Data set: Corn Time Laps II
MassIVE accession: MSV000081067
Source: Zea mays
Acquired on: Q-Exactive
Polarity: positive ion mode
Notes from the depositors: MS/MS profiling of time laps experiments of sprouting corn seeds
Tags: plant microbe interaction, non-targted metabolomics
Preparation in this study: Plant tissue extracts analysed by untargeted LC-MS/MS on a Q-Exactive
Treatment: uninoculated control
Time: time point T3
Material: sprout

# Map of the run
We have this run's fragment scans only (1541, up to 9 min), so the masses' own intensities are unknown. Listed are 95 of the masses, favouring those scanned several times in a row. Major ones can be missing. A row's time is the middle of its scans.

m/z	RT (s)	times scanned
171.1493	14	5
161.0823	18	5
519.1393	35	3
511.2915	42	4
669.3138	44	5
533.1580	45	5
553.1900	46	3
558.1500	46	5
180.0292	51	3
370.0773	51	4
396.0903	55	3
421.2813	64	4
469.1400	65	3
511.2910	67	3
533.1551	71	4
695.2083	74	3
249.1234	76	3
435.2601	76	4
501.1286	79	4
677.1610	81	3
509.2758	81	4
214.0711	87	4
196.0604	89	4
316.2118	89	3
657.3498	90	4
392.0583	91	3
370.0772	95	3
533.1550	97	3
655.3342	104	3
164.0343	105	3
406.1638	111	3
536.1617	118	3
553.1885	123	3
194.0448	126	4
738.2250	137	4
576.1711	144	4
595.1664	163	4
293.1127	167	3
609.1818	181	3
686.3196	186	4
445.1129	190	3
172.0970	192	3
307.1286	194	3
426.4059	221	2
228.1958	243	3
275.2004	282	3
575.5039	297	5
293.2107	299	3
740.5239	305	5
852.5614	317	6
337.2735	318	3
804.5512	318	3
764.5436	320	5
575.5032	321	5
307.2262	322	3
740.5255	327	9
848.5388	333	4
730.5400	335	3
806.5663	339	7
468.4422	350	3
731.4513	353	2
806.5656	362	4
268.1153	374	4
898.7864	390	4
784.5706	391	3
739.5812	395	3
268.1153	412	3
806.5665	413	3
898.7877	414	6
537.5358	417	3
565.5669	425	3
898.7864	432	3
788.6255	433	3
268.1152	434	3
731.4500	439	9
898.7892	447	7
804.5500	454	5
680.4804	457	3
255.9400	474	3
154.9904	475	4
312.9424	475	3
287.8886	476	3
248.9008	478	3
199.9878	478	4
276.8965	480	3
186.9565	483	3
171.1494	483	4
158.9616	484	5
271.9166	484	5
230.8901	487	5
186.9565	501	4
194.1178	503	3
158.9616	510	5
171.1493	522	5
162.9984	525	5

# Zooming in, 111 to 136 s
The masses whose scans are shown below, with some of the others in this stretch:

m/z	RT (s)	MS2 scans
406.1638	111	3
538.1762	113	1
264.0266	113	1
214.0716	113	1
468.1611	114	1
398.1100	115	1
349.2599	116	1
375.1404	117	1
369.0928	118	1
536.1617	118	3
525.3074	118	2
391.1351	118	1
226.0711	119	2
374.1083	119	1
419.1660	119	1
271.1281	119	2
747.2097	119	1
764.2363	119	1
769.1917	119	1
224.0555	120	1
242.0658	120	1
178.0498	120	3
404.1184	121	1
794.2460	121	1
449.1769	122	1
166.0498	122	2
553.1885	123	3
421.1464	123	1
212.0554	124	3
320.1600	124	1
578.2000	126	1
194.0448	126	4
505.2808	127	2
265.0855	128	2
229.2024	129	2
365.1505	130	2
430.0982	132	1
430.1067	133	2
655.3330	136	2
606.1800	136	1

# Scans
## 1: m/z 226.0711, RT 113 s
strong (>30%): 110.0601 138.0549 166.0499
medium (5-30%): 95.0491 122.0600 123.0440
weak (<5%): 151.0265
The ion is C10H12NO5+. Confidence 1.00.

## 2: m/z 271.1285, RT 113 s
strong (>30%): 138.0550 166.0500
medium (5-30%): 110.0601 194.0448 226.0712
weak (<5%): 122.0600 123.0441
Fragments: 226.0712 C10H12NO5+, 194.0448 C9H8NO4+, 166.0500 C8H8NO3+, 138.0550 C7H8NO2+, 122.0600 C7H8NO+, 110.0601 C6H8NO+. Tentative composition C12H19N2O5+. Confidence 0.52.
Chance of each structure for C12H15NO5 [M+NH4]+: CCOC1Oc2cc(OC)ccc2N(OC)C1=O (in silico) 11% | other 89%

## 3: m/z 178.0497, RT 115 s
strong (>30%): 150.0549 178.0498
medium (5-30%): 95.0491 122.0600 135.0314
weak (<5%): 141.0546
The ion is C9H8NO3+. Confidence 1.00.

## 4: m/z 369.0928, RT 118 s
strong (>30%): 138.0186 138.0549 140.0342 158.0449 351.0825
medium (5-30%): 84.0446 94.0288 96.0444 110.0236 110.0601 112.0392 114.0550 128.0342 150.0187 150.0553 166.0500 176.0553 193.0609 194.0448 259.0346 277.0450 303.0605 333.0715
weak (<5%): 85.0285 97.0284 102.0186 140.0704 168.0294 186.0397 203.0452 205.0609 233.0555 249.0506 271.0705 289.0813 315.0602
C15H17N2O9+; most likely C15H16N2O9 as [M+H]+. No structure assigned. Confidence 0.85.

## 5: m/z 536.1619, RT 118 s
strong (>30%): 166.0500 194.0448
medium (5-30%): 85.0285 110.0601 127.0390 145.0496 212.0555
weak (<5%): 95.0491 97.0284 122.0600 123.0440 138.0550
The ion is C21H30NO15+. Confidence 1.00.

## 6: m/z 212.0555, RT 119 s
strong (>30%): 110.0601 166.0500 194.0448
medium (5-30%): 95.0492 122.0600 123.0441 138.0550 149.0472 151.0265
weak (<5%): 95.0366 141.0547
The ion is C9H10NO5+. Confidence 1.00. Likely class: Benzoxazines.

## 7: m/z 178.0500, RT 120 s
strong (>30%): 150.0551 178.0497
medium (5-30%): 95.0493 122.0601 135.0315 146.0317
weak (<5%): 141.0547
The ion is C9H8NO3+. Possibly formed in the source. Confidence 1.00.

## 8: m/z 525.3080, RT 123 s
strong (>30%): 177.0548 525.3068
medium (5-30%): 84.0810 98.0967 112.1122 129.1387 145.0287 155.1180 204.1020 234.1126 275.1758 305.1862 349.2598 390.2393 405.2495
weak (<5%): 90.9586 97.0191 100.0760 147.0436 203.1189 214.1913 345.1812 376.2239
C29H41N4O5+; most likely C29H40N4O5 as [M+H]+. No structure assigned. Confidence 0.99.
Chance of each structure for C29H40N4O5 [M+H]+: COc1cc(C=CC(=O)N(CCCNCCCCNCCCN)C(=O)C=Cc2ccc(O)cc2)ccc1O 16% | COc1cc(C=CC(=O)N2CCCCNCCCNC(c3ccc(O)cc3)CC(=O)NCCC2)ccc1O (in silico) 9% | other 75%

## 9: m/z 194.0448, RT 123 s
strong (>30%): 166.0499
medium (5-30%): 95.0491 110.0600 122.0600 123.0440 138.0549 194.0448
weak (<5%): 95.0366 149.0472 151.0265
Fragment formulas: 166.0499 C8H8NO3+, 138.0549 C7H8NO2+. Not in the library, but it fragments like ABOA (CC(=O)c1cccc2oc(=O)[nH]c12) offset by +15.9949 = +O. Ion C9H8NO4+, neutral C9H7NO4. The scaffold is a hypothesis.

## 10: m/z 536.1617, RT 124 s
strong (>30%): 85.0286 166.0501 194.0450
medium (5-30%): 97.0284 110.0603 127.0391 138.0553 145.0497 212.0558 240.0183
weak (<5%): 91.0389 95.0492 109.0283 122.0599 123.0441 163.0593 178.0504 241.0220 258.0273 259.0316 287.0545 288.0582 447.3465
Fragments: 194.0450 C9H8NO4+, 166.0501 C8H8NO3+, 145.0497 C6H9O4+, 85.0286 C4H5O2+. C21H30NO15+; most likely C21H29NO15 as [M+H]+. No structure assigned. Confidence 0.99.
Chance of each structure for C21H29NO15 [M+H]+: DIBOA dihexose, COc1ccc2c(c1)OC(OC1OC(CO)C(O)C(OC3OC(CO)C(O)C(O)C3O)C1O)C(=O)N2O 14% | COc1ccc2c(c1)OC(OC1OC(CO)C(OC3OC(CO)C(O)C(O)C3O)C(O)C1O)C(=O)N2O (in silico) 4% | other 82%

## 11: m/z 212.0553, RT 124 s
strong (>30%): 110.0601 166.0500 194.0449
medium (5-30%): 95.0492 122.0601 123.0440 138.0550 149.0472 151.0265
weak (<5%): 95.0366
Assigned product ions: 194.0449 C9H8NO4+, 166.0500 C8H8NO3+, 138.0550 C7H8NO2+, 123.0440 C7H7O2+, 110.0601 C6H8NO+, 95.0492 C6H7O+. The ion is C9H10NO5+. Confidence 1.00.

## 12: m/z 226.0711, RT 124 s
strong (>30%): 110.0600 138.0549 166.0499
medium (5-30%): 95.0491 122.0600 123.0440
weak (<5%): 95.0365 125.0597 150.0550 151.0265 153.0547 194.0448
Fragment formulas: 166.0499 C8H8NO3+, 150.0550 C8H8NO2+, 138.0549 C7H8NO2+, 122.0600 C7H8NO+, 110.0600 C6H8NO+. Level 3: C10H11NO5 | [M+H]+ | HDMBOA or isomer | O=C1C(O)Oc2cc(OC)ccc2N1OC

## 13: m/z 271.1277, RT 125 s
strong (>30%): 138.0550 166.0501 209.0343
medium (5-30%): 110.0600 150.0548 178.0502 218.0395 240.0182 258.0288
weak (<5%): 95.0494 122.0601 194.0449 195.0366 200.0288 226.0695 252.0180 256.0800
Tentative composition C12H19N2O5+. This scan alone may not settle the call. Confidence 0.65.

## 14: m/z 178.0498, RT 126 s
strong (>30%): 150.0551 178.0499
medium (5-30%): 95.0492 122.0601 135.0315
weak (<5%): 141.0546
The ion is C9H8NO3+. Possibly formed in the source. Confidence 1.00.

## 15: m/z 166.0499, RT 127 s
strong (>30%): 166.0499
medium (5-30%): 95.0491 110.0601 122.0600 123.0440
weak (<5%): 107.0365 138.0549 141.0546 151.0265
Peaks explained: 123.0440 C7H7O2+, 122.0600 C7H8NO+, 95.0491 C6H7O+. Tentative: Coixol (C8H7NO3, [M+H]+), COc1ccc2[nH]c(=O)oc2c1, or a close isomer.

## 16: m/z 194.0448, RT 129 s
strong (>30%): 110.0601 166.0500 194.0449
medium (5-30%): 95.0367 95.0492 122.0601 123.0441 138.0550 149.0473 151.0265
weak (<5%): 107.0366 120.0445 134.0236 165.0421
Peaks explained: 166.0500 C8H8NO3+, 122.0601 C7H8NO+, 110.0601 C6H8NO+, 95.0492 C6H7O+. Level 3: related to the [M+H]+ ion of Coixol, COc1ccc2[nH]c(=O)oc2c1, with +CO (+27.9949 Da). Likely C9H7NO4, observed as [M+H]+. Treat the relationship as a lead only.

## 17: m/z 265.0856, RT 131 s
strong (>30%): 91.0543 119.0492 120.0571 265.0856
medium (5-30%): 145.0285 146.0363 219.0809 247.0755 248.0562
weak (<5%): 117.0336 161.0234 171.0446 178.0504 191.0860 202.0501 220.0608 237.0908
Peaks explained: 145.0285 C9H5O2+, 119.0492 C8H7O+, 91.0543 C7H7+. The ion is C17H13O3+. Confidence 0.98.

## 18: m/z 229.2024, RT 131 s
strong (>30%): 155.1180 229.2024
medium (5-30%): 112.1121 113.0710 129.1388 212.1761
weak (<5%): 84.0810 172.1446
The ion is C11H25N4O+. Confidence 0.99.

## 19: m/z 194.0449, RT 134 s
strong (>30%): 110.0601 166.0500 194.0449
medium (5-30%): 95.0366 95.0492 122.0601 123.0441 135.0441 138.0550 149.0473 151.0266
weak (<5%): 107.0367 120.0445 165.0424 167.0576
Assigned ions: 166.0500 C8H8NO3+, 110.0601 C6H8NO+. The ion is C9H8NO4+. Confidence 1.00.

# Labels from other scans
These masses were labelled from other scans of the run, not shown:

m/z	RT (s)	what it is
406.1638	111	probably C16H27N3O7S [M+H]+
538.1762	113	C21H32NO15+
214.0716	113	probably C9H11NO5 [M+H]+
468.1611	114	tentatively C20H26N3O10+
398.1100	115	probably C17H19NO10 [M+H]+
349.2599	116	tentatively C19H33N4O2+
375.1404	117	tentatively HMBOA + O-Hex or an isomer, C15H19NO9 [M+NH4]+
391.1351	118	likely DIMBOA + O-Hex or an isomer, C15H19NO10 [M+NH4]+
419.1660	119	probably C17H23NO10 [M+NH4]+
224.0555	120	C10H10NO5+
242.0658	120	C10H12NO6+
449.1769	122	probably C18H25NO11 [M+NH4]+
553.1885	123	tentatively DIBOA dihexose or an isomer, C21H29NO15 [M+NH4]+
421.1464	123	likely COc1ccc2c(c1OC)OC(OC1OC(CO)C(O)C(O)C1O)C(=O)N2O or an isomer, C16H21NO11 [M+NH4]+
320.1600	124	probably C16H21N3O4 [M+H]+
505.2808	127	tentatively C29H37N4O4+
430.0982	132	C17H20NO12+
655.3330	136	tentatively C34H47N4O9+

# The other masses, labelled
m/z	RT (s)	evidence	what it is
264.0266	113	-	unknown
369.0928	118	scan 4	probably C15H16N2O9 [M+H]+
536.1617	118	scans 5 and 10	probably C21H29NO15 [M+H]+
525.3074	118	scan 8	probably C29H40N4O5 [M+H]+
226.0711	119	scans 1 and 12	tentatively HDMBOA or an isomer, C10H11NO5 [M+H]+
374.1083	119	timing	probably [M+H]+ of the molecule that gives 391.1351 (likely DIMBOA + O-Hex or an isomer)
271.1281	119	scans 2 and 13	tentatively C12H19N2O5+
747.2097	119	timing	probably [2M+H]+ of the molecule that gives 391.1351 (likely DIMBOA + O-Hex or an isomer)
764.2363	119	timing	probably [2M+NH4]+ of the molecule that gives 391.1351 (likely DIMBOA + O-Hex or an isomer)
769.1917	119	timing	probably [2M+Na]+ of the molecule that gives 391.1351 (likely DIMBOA + O-Hex or an isomer)
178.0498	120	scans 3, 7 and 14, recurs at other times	C9H8NO3+ (perhaps background, or a peak's tail)
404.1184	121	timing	probably [M+H]+ of the molecule that gives 421.1464 (C16H21NO11)
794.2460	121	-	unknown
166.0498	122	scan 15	tentatively Coixol or an isomer, C8H7NO3 [M+H]+
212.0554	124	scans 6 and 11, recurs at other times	C9H10NO5+ (perhaps background, or a peak's tail)
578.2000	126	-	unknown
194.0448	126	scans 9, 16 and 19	probably C9H7NO4 [M+H]+
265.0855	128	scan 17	C17H13O3+
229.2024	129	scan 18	C11H25N4O+
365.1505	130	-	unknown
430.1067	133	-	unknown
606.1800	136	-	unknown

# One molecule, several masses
- At 118 s, 5 masses probably come from one molecule, likely DIMBOA + O-Hex or an isomer (C15H19NO10): 391.1351 [M+NH4]+, 374.1083 [M+H]+, 747.2097 [2M+H]+, 769.1917 [2M+Na]+ and 764.2363 [2M+NH4]+.
- At 123 s, 2 masses probably come from one molecule, likely COc1ccc2c(c1OC)OC(OC1OC(CO)C(O)C(O)C1O)C(=O)N2O or an isomer (C16H21NO11): 421.1464 [M+NH4]+ and 404.1184 [M+H]+.